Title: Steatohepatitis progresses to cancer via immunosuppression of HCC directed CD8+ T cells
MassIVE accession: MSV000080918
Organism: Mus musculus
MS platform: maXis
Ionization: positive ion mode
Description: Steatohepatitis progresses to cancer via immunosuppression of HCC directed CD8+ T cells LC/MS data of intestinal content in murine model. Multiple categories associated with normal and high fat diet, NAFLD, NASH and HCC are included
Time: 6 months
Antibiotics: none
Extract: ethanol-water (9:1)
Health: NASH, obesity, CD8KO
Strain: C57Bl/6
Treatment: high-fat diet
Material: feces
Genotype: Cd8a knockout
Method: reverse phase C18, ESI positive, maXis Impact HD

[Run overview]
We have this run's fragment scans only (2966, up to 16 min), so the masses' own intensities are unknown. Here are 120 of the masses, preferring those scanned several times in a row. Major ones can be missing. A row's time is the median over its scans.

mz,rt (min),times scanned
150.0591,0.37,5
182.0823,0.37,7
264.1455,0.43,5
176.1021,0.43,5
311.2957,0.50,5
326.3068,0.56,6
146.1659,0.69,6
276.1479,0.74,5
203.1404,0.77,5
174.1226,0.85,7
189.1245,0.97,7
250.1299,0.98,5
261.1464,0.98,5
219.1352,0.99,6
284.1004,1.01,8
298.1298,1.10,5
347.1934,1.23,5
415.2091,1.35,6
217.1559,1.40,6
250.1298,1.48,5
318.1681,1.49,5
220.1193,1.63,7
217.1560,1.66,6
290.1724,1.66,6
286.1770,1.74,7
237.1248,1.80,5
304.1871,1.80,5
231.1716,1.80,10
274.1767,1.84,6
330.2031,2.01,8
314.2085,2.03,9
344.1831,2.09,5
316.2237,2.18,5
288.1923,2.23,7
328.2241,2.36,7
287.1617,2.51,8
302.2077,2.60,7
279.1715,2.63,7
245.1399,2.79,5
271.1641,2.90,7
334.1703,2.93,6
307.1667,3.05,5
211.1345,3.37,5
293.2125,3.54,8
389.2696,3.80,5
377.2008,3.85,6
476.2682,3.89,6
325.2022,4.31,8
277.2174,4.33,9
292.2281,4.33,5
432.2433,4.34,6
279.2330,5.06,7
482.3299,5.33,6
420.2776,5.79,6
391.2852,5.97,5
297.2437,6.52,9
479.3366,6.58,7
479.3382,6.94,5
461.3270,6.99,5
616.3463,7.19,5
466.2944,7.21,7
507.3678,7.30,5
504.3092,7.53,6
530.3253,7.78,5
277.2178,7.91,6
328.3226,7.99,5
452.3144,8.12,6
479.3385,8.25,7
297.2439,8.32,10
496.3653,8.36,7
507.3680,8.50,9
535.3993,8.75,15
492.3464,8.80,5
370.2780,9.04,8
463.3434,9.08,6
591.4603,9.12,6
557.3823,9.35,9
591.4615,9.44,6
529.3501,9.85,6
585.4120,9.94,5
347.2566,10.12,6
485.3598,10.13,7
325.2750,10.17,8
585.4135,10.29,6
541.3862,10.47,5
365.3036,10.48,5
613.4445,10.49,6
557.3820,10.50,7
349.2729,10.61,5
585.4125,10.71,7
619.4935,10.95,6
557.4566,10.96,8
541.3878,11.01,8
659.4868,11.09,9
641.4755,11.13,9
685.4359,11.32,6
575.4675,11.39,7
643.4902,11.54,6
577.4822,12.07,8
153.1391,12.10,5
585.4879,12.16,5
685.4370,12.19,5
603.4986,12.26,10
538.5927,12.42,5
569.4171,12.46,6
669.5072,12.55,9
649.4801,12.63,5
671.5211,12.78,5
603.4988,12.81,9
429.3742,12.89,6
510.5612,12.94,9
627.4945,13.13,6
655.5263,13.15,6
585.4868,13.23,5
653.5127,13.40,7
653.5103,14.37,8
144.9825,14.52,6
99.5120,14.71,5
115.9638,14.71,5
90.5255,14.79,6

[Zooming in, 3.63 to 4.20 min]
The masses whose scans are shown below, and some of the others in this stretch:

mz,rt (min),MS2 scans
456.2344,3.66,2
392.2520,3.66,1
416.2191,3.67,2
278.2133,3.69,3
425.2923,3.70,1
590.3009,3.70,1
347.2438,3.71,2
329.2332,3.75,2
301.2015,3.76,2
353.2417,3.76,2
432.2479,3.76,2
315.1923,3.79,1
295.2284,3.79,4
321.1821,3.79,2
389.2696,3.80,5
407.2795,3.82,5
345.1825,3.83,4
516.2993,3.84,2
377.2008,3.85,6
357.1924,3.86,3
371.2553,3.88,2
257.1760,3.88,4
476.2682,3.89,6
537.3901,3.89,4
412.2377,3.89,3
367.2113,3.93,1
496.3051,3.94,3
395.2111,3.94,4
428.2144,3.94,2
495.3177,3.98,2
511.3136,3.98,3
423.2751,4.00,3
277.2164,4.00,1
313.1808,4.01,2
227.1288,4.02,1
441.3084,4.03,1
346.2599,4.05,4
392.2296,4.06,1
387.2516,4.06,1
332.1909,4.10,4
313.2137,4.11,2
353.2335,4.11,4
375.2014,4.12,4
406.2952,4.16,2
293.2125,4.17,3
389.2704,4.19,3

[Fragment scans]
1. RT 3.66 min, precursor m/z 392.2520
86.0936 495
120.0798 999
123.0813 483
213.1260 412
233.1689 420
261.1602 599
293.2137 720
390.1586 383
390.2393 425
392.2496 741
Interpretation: Likely formula C21H33N3O4 ([M+H]+, ion C21H34N3O4+). This scan alone may not settle the call. (p = 0.87).
Peak assignments:
m/z 392.2496 C21H34N3O4+ precursor
m/z 293.2137 C18H29O3+ (loss of C3H5N3O)
m/z 261.1602 C15H21N2O2+ (loss of C6H13NO2)
m/z 123.0813 C8H11O+
m/z 120.0798 C8H10N+
Possible structures for C21H33N3O4 [M+H]+ (probability):
Phe-Leu-Leu, CC(C)CC(NC(=O)C(CC(C)C)NC(=O)C(N)Cc1ccccc1)C(=O)O, p=6%
Phe-Ile-Leu, CCC(C)C(NC(=O)C(N)Cc1ccccc1)C(=O)NC(CC(C)C)C(=O)O, p=4%
none of these, p=90%

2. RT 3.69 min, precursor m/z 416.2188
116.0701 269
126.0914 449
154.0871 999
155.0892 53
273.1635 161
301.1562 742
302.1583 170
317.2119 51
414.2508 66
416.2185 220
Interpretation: Likely formula C22H29N3O5 ([M+H]+, ion C22H30N3O5+). (p = 0.94).
Peak assignments:
m/z 416.2185 C22H30N3O5+ precursor
m/z 317.2119 C20H29O3+ (loss of C2HN3O2)
m/z 301.1562 C17H21N2O3+ (loss of C5H9NO2)
m/z 273.1635 C21H21+
m/z 154.0871 C8H12NO2+
m/z 126.0914 C7H12NO+
m/z 116.0701 C5H10NO2+

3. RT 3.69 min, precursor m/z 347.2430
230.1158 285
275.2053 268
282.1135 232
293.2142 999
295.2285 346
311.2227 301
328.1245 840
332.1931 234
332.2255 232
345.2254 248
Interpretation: Losses from the precursor: 2 H2O to 311.2227.

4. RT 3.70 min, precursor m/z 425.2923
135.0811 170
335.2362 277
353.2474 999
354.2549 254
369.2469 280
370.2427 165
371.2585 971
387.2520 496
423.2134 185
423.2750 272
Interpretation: Tentative composition C24H41O6+.

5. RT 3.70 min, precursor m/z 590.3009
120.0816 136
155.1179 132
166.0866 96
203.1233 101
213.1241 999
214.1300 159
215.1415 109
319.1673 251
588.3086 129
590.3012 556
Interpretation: Likely formula C29H43N5O6S ([M+H]+, ion C29H44N5O6S+). (p = 0.90). Class: Polypeptides. This scan alone may not settle the call.
Peak assignments:
m/z 590.3012 C29H44N5O6S+ precursor
m/z 213.1241 C10H17N2O3+
m/z 203.1233 C9H19N2OS+
m/z 166.0866 C9H12NO2+
m/z 155.1179 C8H15N2O+
m/z 120.0816 C8H10N+
Possible structures for C29H43N5O6S [M+H]+ (probability):
CSCCC(NC(=O)C(N)C(C)C)C(=O)NC(Cc1ccccc1)C(=O)N1CCCC1C(=O)N1CCCC1C(=O)O (in silico), p=16%
none of these, p=84%

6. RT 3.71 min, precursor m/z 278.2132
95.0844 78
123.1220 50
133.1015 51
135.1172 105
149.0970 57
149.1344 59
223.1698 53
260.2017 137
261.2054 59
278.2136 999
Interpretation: Tentative composition C17H28NO2+.

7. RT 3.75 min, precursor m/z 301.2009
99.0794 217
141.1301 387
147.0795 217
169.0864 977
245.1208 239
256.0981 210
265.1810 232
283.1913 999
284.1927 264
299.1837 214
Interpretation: Tentative composition C16H29O5+.

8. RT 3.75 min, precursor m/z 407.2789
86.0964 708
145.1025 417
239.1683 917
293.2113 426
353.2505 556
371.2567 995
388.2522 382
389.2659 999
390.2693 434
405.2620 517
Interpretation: Losses from the precursor: H2O to 389.2659, 2 H2O to 371.2567. Low-mass fragments fit 86.0964 C5H12N+.

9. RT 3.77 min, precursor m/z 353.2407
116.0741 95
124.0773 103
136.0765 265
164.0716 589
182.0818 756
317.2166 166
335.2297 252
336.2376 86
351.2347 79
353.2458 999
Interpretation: Tentative composition C19H33N2O4+. This scan alone may not settle the call. (p = 0.58).
Peak assignments:
m/z 353.2458 C19H33N2O4+ precursor
m/z 335.2297 C19H31N2O3+ (loss of H2O)
m/z 182.0818 C9H12NO3+ (loss of C10H21NO)
m/z 164.0716 C9H10NO2+ (loss of C10H23NO2)
m/z 136.0765 C8H10NO+
m/z 124.0773 C7H10NO+

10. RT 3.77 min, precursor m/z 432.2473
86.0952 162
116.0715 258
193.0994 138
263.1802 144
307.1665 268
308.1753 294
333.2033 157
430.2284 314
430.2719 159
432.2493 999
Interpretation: Low-mass fragments fit 116.0715 C5H10NO2+, 86.0952 C5H12N+.

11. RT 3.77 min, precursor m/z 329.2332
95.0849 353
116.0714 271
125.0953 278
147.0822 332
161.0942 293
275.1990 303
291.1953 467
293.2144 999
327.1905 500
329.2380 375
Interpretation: Tentative composition C18H33O5+. The call may need more than this one scan.

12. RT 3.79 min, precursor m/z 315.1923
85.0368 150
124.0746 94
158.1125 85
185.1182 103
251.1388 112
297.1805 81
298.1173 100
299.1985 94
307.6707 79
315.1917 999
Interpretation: Tentative composition C20H27O3+. This scan alone may not settle the call.

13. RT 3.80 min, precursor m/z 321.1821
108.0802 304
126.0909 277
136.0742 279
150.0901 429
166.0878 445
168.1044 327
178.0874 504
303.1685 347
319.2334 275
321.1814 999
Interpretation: Tentative composition C17H25N2O4+. (p = 0.60).
Peak assignments:
m/z 321.1814 C17H25N2O4+ precursor
m/z 303.1685 C17H23N2O3+ (loss of H2O)
m/z 178.0874 C10H12NO2+ (loss of C7H13NO2)
m/z 166.0878 C9H12NO2+ (loss of C8H13NO2)
m/z 150.0901 C9H12NO+ (loss of C8H13NO3)
m/z 136.0742 C8H10NO+ (loss of C9H15NO3)
m/z 126.0909 C7H12NO+ (loss of C10H13NO3)
m/z 108.0802 C7H10N+

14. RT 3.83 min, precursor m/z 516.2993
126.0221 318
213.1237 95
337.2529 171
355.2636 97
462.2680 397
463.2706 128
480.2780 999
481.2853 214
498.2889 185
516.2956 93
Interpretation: [M+H]+ of C26H45NO7S; best candidate, uncertain: taurohyocholic acid, CC(CCC(=O)NCCS(=O)(=O)O)C1CCC2C3C(O)C(O)C4CC(O)CCC4(C)C3CCC12C. (p = 0.54). Class: Steroids and steroid derivatives.
Peak assignments:
m/z 516.2956 C26H46NO7S+ precursor
m/z 498.2889 C26H44NO6S+ (loss of H2O)
m/z 480.2780 C26H42NO5S+ (loss of 2 H2O)
m/z 462.2680 C26H40NO4S+ (loss of 3 H2O)
m/z 126.0221 C2H8NO3S+
Possible structures for C26H45NO7S [M+H]+ (probability):
taurohyocholic acid, CC(CCC(=O)NCCS(=O)(=O)O)C1CCC2C3C(O)C(O)C4CC(O)CCC4(C)C3CCC12C, p=54%
CC(CCC(=O)NCCS(=O)(=O)O)C1CCC2C3CC(O)C4CC(O)CCC4(C)C3CC(O)C12C, p=7%
CC(CCC(=O)NCCS(=O)(=O)O)C1CCC2C3(O)CCC4CC(O)CCC4(C)C3CC(O)C12C, p=5%
none of these, p=34%

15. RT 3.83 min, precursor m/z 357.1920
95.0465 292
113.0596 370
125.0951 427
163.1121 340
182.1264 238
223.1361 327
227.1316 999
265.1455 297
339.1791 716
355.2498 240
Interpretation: Losses from the precursor: H2O to 339.1791. Tentative formulas, best first: C19H25N4O3+ 0.40.

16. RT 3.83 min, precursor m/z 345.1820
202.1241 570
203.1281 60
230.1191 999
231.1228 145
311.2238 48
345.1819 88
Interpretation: Likely formula C19H24N2O4 ([M+H]+, ion C19H25N2O4+). (p = 0.74).
Peak assignments:
m/z 345.1819 C19H25N2O4+ precursor
m/z 230.1191 C14H16NO2+ (loss of C5H9NO2)
m/z 202.1241 C13H16NO+ (loss of C6H9NO3)
Possible structures for C19H24N2O4 [M+H]+ (probability):
CC(C)C(NC(=O)C=Cc1ccccc1)C(=O)N1CCCC1C(=O)O, p=16%
O=C(O)C1CCCN1C(=O)C1CCCN1C(=O)CCc1ccccc1 (in silico), p=7%
none of these, p=77%

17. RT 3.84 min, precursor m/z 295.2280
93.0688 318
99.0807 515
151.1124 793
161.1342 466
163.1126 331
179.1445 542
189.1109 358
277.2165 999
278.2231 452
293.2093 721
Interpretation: Composition C18H31O3+; not identified further.

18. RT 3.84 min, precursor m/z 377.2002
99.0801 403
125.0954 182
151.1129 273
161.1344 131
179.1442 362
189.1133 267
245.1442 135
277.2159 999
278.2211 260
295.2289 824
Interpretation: No confident match or formula.

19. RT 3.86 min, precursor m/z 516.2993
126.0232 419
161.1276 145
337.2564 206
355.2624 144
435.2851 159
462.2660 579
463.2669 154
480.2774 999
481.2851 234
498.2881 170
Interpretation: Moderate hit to taurohyocholic acid, CC(CCC(=O)NCCS(=O)(=O)O)C1CCC2C3C(O)C(O)C4CC(O)CCC4(C)C3CCC12C; C26H45NO7S as [M+H]+. The formula is firmer than the structure. Could also be Taurocholic acid (CC(CCC(O)=NCCS(=O)(=O)O)C1CCC2C3C(O)CC4CC(O)CCC4(C)C3CC(O)C12C). Belongs to Lipids and lipid-like molecules / Steroids and steroid derivatives.
Peak assignments:
m/z 498.2881 C26H44NO6S+ (loss of H2O)
m/z 480.2774 C26H42NO5S+ (loss of 2 H2O)
m/z 462.2660 C26H40NO4S+ (loss of 3 H2O)
m/z 355.2624 C24H35O2+
m/z 126.0232 C2H8NO3S+

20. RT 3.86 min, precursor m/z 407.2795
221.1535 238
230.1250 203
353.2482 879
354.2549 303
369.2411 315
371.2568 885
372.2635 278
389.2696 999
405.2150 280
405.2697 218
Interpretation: Formula only (level 4): ion C24H39O5+; adduct uncertain.
Peak assignments:
m/z 389.2696 C24H37O4+ (loss of H2O)
m/z 371.2568 C24H35O3+ (loss of 2 H2O)
m/z 353.2482 C24H33O2+ (loss of 3 H2O)
m/z 221.1535 C14H21O2+ (loss of C10H18O3)

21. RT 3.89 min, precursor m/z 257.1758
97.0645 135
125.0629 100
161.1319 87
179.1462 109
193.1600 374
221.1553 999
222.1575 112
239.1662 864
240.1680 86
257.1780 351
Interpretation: Likely formula C14H24O4 ([M+H]+, ion C14H25O4+). (p = 0.84).
Peak assignments:
m/z 239.1662 C14H23O3+ (loss of H2O)
m/z 221.1553 C14H21O2+ (loss of 2 H2O)
m/z 193.1600 C13H21O+ (loss of CH2O2 + H2O)
m/z 161.1319 C12H17+
m/z 97.0645 C6H9O+ (loss of C8H16O3)

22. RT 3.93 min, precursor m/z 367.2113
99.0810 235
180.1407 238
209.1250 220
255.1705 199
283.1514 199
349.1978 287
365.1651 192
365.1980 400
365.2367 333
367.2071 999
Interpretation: Tentative composition C20H31O6+. This scan alone may not settle the call.

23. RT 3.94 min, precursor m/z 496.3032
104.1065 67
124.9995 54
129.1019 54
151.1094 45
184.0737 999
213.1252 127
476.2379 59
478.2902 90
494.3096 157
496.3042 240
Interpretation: A weak lead: PC 15:0, C23H46NO8P, [M+H]+. (p = 0.58).
Peak assignments:
m/z 496.3042 C23H47NO8P+ precursor
m/z 478.2902 C23H45NO7P+ (loss of H2O)
m/z 124.9995 C2H6O4P+
m/z 104.1065 C5H14NO+

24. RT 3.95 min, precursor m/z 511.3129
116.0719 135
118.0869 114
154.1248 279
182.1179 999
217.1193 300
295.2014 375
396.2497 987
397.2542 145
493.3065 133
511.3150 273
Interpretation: Likely formula C25H42N4O7 ([M+H]+, ion C25H43N4O7+). (p = 0.87).
Peak assignments:
m/z 511.3150 C25H43N4O7+ precursor
m/z 493.3065 C25H41N4O6+ (loss of H2O)
m/z 396.2497 C20H34N3O5+ (loss of C5H9NO2)
m/z 295.2014 C16H27N2O3+
m/z 217.1193 C9H17N2O4+
m/z 182.1179 C10H16NO2+
m/z 118.0869 C5H12NO2+
m/z 116.0719 C5H10NO2+

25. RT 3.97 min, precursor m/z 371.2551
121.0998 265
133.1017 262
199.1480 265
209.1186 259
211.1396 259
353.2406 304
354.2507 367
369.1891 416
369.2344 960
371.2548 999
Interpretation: Tentative composition C24H35O3+. This scan alone may not settle the call. Much of the strong signal is not assigned to this ion.

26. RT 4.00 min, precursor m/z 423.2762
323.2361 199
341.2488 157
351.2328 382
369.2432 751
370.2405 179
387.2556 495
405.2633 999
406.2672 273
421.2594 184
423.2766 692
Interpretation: Likely formula C24H38O6 ([M+H]+, ion C24H39O6+). (p = 0.96). Class: Steroids and steroid derivatives.
Peak assignments:
m/z 423.2766 C24H39O6+ precursor
m/z 405.2633 C24H37O5+ (loss of H2O)
m/z 387.2556 C24H35O4+ (loss of 2 H2O)
m/z 369.2432 C24H33O3+ (loss of 3 H2O)
m/z 351.2328 C24H31O2+
m/z 341.2488 C23H33O2+
m/z 323.2361 C23H31O+
Possible structures for C24H38O6 [M+H]+ (probability):
CC(CCC(=O)O)C1CCC2C3C(O)CC4CC(O)CCC4(C)C3C(=O)C(O)C12C, p=20%
CC(CCC(=O)O)C1CCC2C3C(O)CC4CC(O)CCC4(C)C3(O)CC(=O)C12C, p=8%
CC(CCC(=O)O)C1CCC2C3C(=O)C(O)C4CC(O)CCC4(C)C3CC(O)C12C, p=7%
none of these, p=65%

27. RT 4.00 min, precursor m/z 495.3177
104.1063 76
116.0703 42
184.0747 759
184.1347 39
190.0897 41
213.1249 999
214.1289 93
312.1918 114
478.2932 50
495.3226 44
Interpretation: Low-mass fragments fit 104.1063 C5H14NO+. Tentative formulas, best first: C23H48N2O7P+ 0.29.

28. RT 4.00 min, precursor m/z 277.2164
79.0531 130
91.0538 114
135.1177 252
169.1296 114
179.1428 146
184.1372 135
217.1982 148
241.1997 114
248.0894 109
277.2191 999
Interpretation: Tentative composition C18H29O2+.

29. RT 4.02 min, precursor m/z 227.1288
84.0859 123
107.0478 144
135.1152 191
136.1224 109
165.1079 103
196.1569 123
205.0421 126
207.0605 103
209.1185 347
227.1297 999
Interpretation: Tentative composition C12H19O4+. May be an in-source fragment.

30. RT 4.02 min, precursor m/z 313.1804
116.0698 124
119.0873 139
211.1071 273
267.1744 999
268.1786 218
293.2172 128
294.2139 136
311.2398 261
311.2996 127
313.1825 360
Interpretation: Composition C20H25O3+; not identified further. Much of the strong signal is not assigned to this ion.

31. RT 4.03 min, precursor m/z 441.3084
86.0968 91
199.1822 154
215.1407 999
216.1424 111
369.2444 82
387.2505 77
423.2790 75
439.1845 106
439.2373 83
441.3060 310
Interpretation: Likely formula C22H40N4O5 ([M+H]+, ion C22H41N4O5+). (p = 0.88). Class: Polypeptides. This scan alone may not settle the call.
Peak assignments:
m/z 441.3060 C22H41N4O5+ precursor
m/z 199.1822 C11H23N2O+
m/z 86.0968 C5H12N+
Possible structures for C22H40N4O5 [M+H]+ (probability):
CCC(C)C(NC(=O)C(N)CC(C)C)C(=O)N1CCCC1C(=O)NC(C(=O)O)C(C)C (in silico), p=4%
CC(C)CC(N)C(=O)NC(CC(C)C)C(=O)N1CCCC1C(=O)NC(C(=O)O)C(C)C (in silico), p=4%
CCC(C)C(N)C(=O)NC(C(=O)N1CCCC1C(=O)NC(C(=O)O)C(C)C)C(C)CC (in silico), p=3%
none of these, p=89%

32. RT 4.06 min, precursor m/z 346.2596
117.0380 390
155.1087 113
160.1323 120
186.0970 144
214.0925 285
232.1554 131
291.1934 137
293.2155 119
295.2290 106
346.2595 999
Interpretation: Tentative composition C18H36NO5+. This scan alone may not settle the call.

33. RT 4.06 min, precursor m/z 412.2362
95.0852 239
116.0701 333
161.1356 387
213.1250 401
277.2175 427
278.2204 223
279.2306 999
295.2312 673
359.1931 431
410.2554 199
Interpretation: Low-mass fragments fit 116.0701 C5H10NO2+.

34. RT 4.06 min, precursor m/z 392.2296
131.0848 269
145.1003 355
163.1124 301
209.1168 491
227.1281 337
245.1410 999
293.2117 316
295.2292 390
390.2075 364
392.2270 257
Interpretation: Tentative composition C18H34NO8+. Another ion of the same compound would help confirm this. (p = 0.63).
Peak assignments:
m/z 392.2270 C18H34NO8+ precursor
m/z 227.1281 C12H19O4+ (loss of C6H15NO4)
m/z 209.1168 C12H17O3+
m/z 163.1124 C11H15O+
m/z 145.1003 C11H13+
m/z 131.0848 C10H11+

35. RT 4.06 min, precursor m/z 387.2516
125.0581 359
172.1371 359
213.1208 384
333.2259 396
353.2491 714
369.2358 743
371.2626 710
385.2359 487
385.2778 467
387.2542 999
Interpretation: Tentative composition C24H35O4+. This scan alone may not settle the call. Much of the strong signal is not assigned to this ion.

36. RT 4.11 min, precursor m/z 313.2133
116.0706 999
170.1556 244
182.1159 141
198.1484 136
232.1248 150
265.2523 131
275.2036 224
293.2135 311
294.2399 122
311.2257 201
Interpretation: Likely formula C16H28N2O4 ([M+H]+, ion C16H29N2O4+). This scan alone may not settle the call. (p = 0.87).
Peak assignments:
m/z 198.1484 C11H20NO2+ (loss of C5H9NO2)
m/z 182.1159 C10H16NO2+ (loss of C6H13NO2)
m/z 170.1556 C10H20NO+ (loss of C6H9NO3)
m/z 116.0706 C5H10NO2+ (loss of C11H19NO2)

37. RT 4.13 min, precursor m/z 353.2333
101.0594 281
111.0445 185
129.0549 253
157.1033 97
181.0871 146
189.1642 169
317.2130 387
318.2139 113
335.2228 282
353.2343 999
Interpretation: Composition C20H33O5+; not identified further. (p = 1.00).
Peak assignments:
m/z 335.2228 C20H31O4+ (loss of H2O)
m/z 317.2130 C20H29O3+ (loss of 2 H2O)
m/z 189.1642 C14H21+ (loss of C6H12O5)
m/z 181.0871 C10H13O3+ (loss of C10H20O2)
m/z 129.0549 C6H9O3+
m/z 111.0445 C6H7O2+
m/z 101.0594 C5H9O2+

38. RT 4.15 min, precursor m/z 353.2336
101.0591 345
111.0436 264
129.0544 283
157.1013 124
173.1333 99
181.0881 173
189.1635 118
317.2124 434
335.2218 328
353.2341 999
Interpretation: Tentative composition C20H33O5+. (p = 0.79).
Peak assignments:
m/z 335.2218 C20H31O4+ (loss of H2O)
m/z 317.2124 C20H29O3+ (loss of 2 H2O)
m/z 189.1635 C14H21+ (loss of C6H12O5)
m/z 173.1333 C13H17+ (loss of C7H16O5)
m/z 157.1013 C12H13+
m/z 129.0544 C6H9O3+
m/z 111.0436 C6H7O2+
m/z 101.0591 C5H9O2+

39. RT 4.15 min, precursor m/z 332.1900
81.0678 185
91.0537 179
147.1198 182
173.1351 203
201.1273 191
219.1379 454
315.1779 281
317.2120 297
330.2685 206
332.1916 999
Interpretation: No confident match or formula.

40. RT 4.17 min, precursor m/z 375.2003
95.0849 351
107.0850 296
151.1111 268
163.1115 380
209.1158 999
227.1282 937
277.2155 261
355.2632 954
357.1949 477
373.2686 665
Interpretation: No annotation.

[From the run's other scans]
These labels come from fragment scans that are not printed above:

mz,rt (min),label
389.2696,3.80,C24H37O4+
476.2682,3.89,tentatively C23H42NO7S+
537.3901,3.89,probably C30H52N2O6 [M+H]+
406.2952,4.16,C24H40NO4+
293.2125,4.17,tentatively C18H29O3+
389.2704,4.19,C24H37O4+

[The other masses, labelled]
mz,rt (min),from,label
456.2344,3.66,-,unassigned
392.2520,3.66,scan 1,probably C21H33N3O4 [M+H]+
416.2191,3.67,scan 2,probably C22H29N3O5 [M+H]+
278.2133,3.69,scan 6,tentatively C17H28NO2+
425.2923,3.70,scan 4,tentatively C24H41O6+
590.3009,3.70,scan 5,probably C29H43N5O6S [M+H]+
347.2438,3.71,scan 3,unassigned
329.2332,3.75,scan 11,tentatively C18H33O5+
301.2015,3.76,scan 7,tentatively C16H29O5+
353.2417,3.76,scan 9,tentatively C19H33N2O4+
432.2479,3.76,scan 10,unassigned
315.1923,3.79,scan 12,tentatively C20H27O3+
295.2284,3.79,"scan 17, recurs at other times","probably C18H31O3+ (perhaps background, or a peak's tail)"
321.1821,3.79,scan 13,tentatively C17H25N2O4+
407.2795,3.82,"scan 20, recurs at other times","C24H39O5+ (perhaps background, or a peak's tail)"
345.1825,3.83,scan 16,probably C19H24N2O4 [M+H]+
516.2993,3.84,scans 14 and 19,"tentatively taurohyocholic acid, C26H45NO7S [M+H]+"
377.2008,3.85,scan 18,unassigned
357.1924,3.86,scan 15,unassigned
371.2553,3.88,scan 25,tentatively C24H35O3+ (the spectrum may be mixed)
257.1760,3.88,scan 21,probably C14H24O4 [M+H]+
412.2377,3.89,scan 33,unassigned
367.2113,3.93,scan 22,tentatively C20H31O6+
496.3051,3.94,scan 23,"tentatively PC 15:0, C23H46NO8P [M+H]+"
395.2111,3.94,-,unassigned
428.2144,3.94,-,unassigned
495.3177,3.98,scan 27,unassigned
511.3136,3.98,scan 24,probably C25H42N4O7 [M+H]+
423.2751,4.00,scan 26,probably C24H38O6 [M+H]+
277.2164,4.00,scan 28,tentatively C18H29O2+
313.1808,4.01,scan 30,probably C20H25O3+ (the spectrum may be mixed)
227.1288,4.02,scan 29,tentatively C12H19O4+
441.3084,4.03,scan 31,probably C22H40N4O5 [M+H]+
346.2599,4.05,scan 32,tentatively C18H36NO5+
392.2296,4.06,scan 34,tentatively C18H34NO8+
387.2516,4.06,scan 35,tentatively C24H35O4+ (the spectrum may be mixed)
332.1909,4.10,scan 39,unassigned
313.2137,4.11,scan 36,probably C16H28N2O4 [M+H]+
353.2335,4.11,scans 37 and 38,C20H33O5+
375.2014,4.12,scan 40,unassigned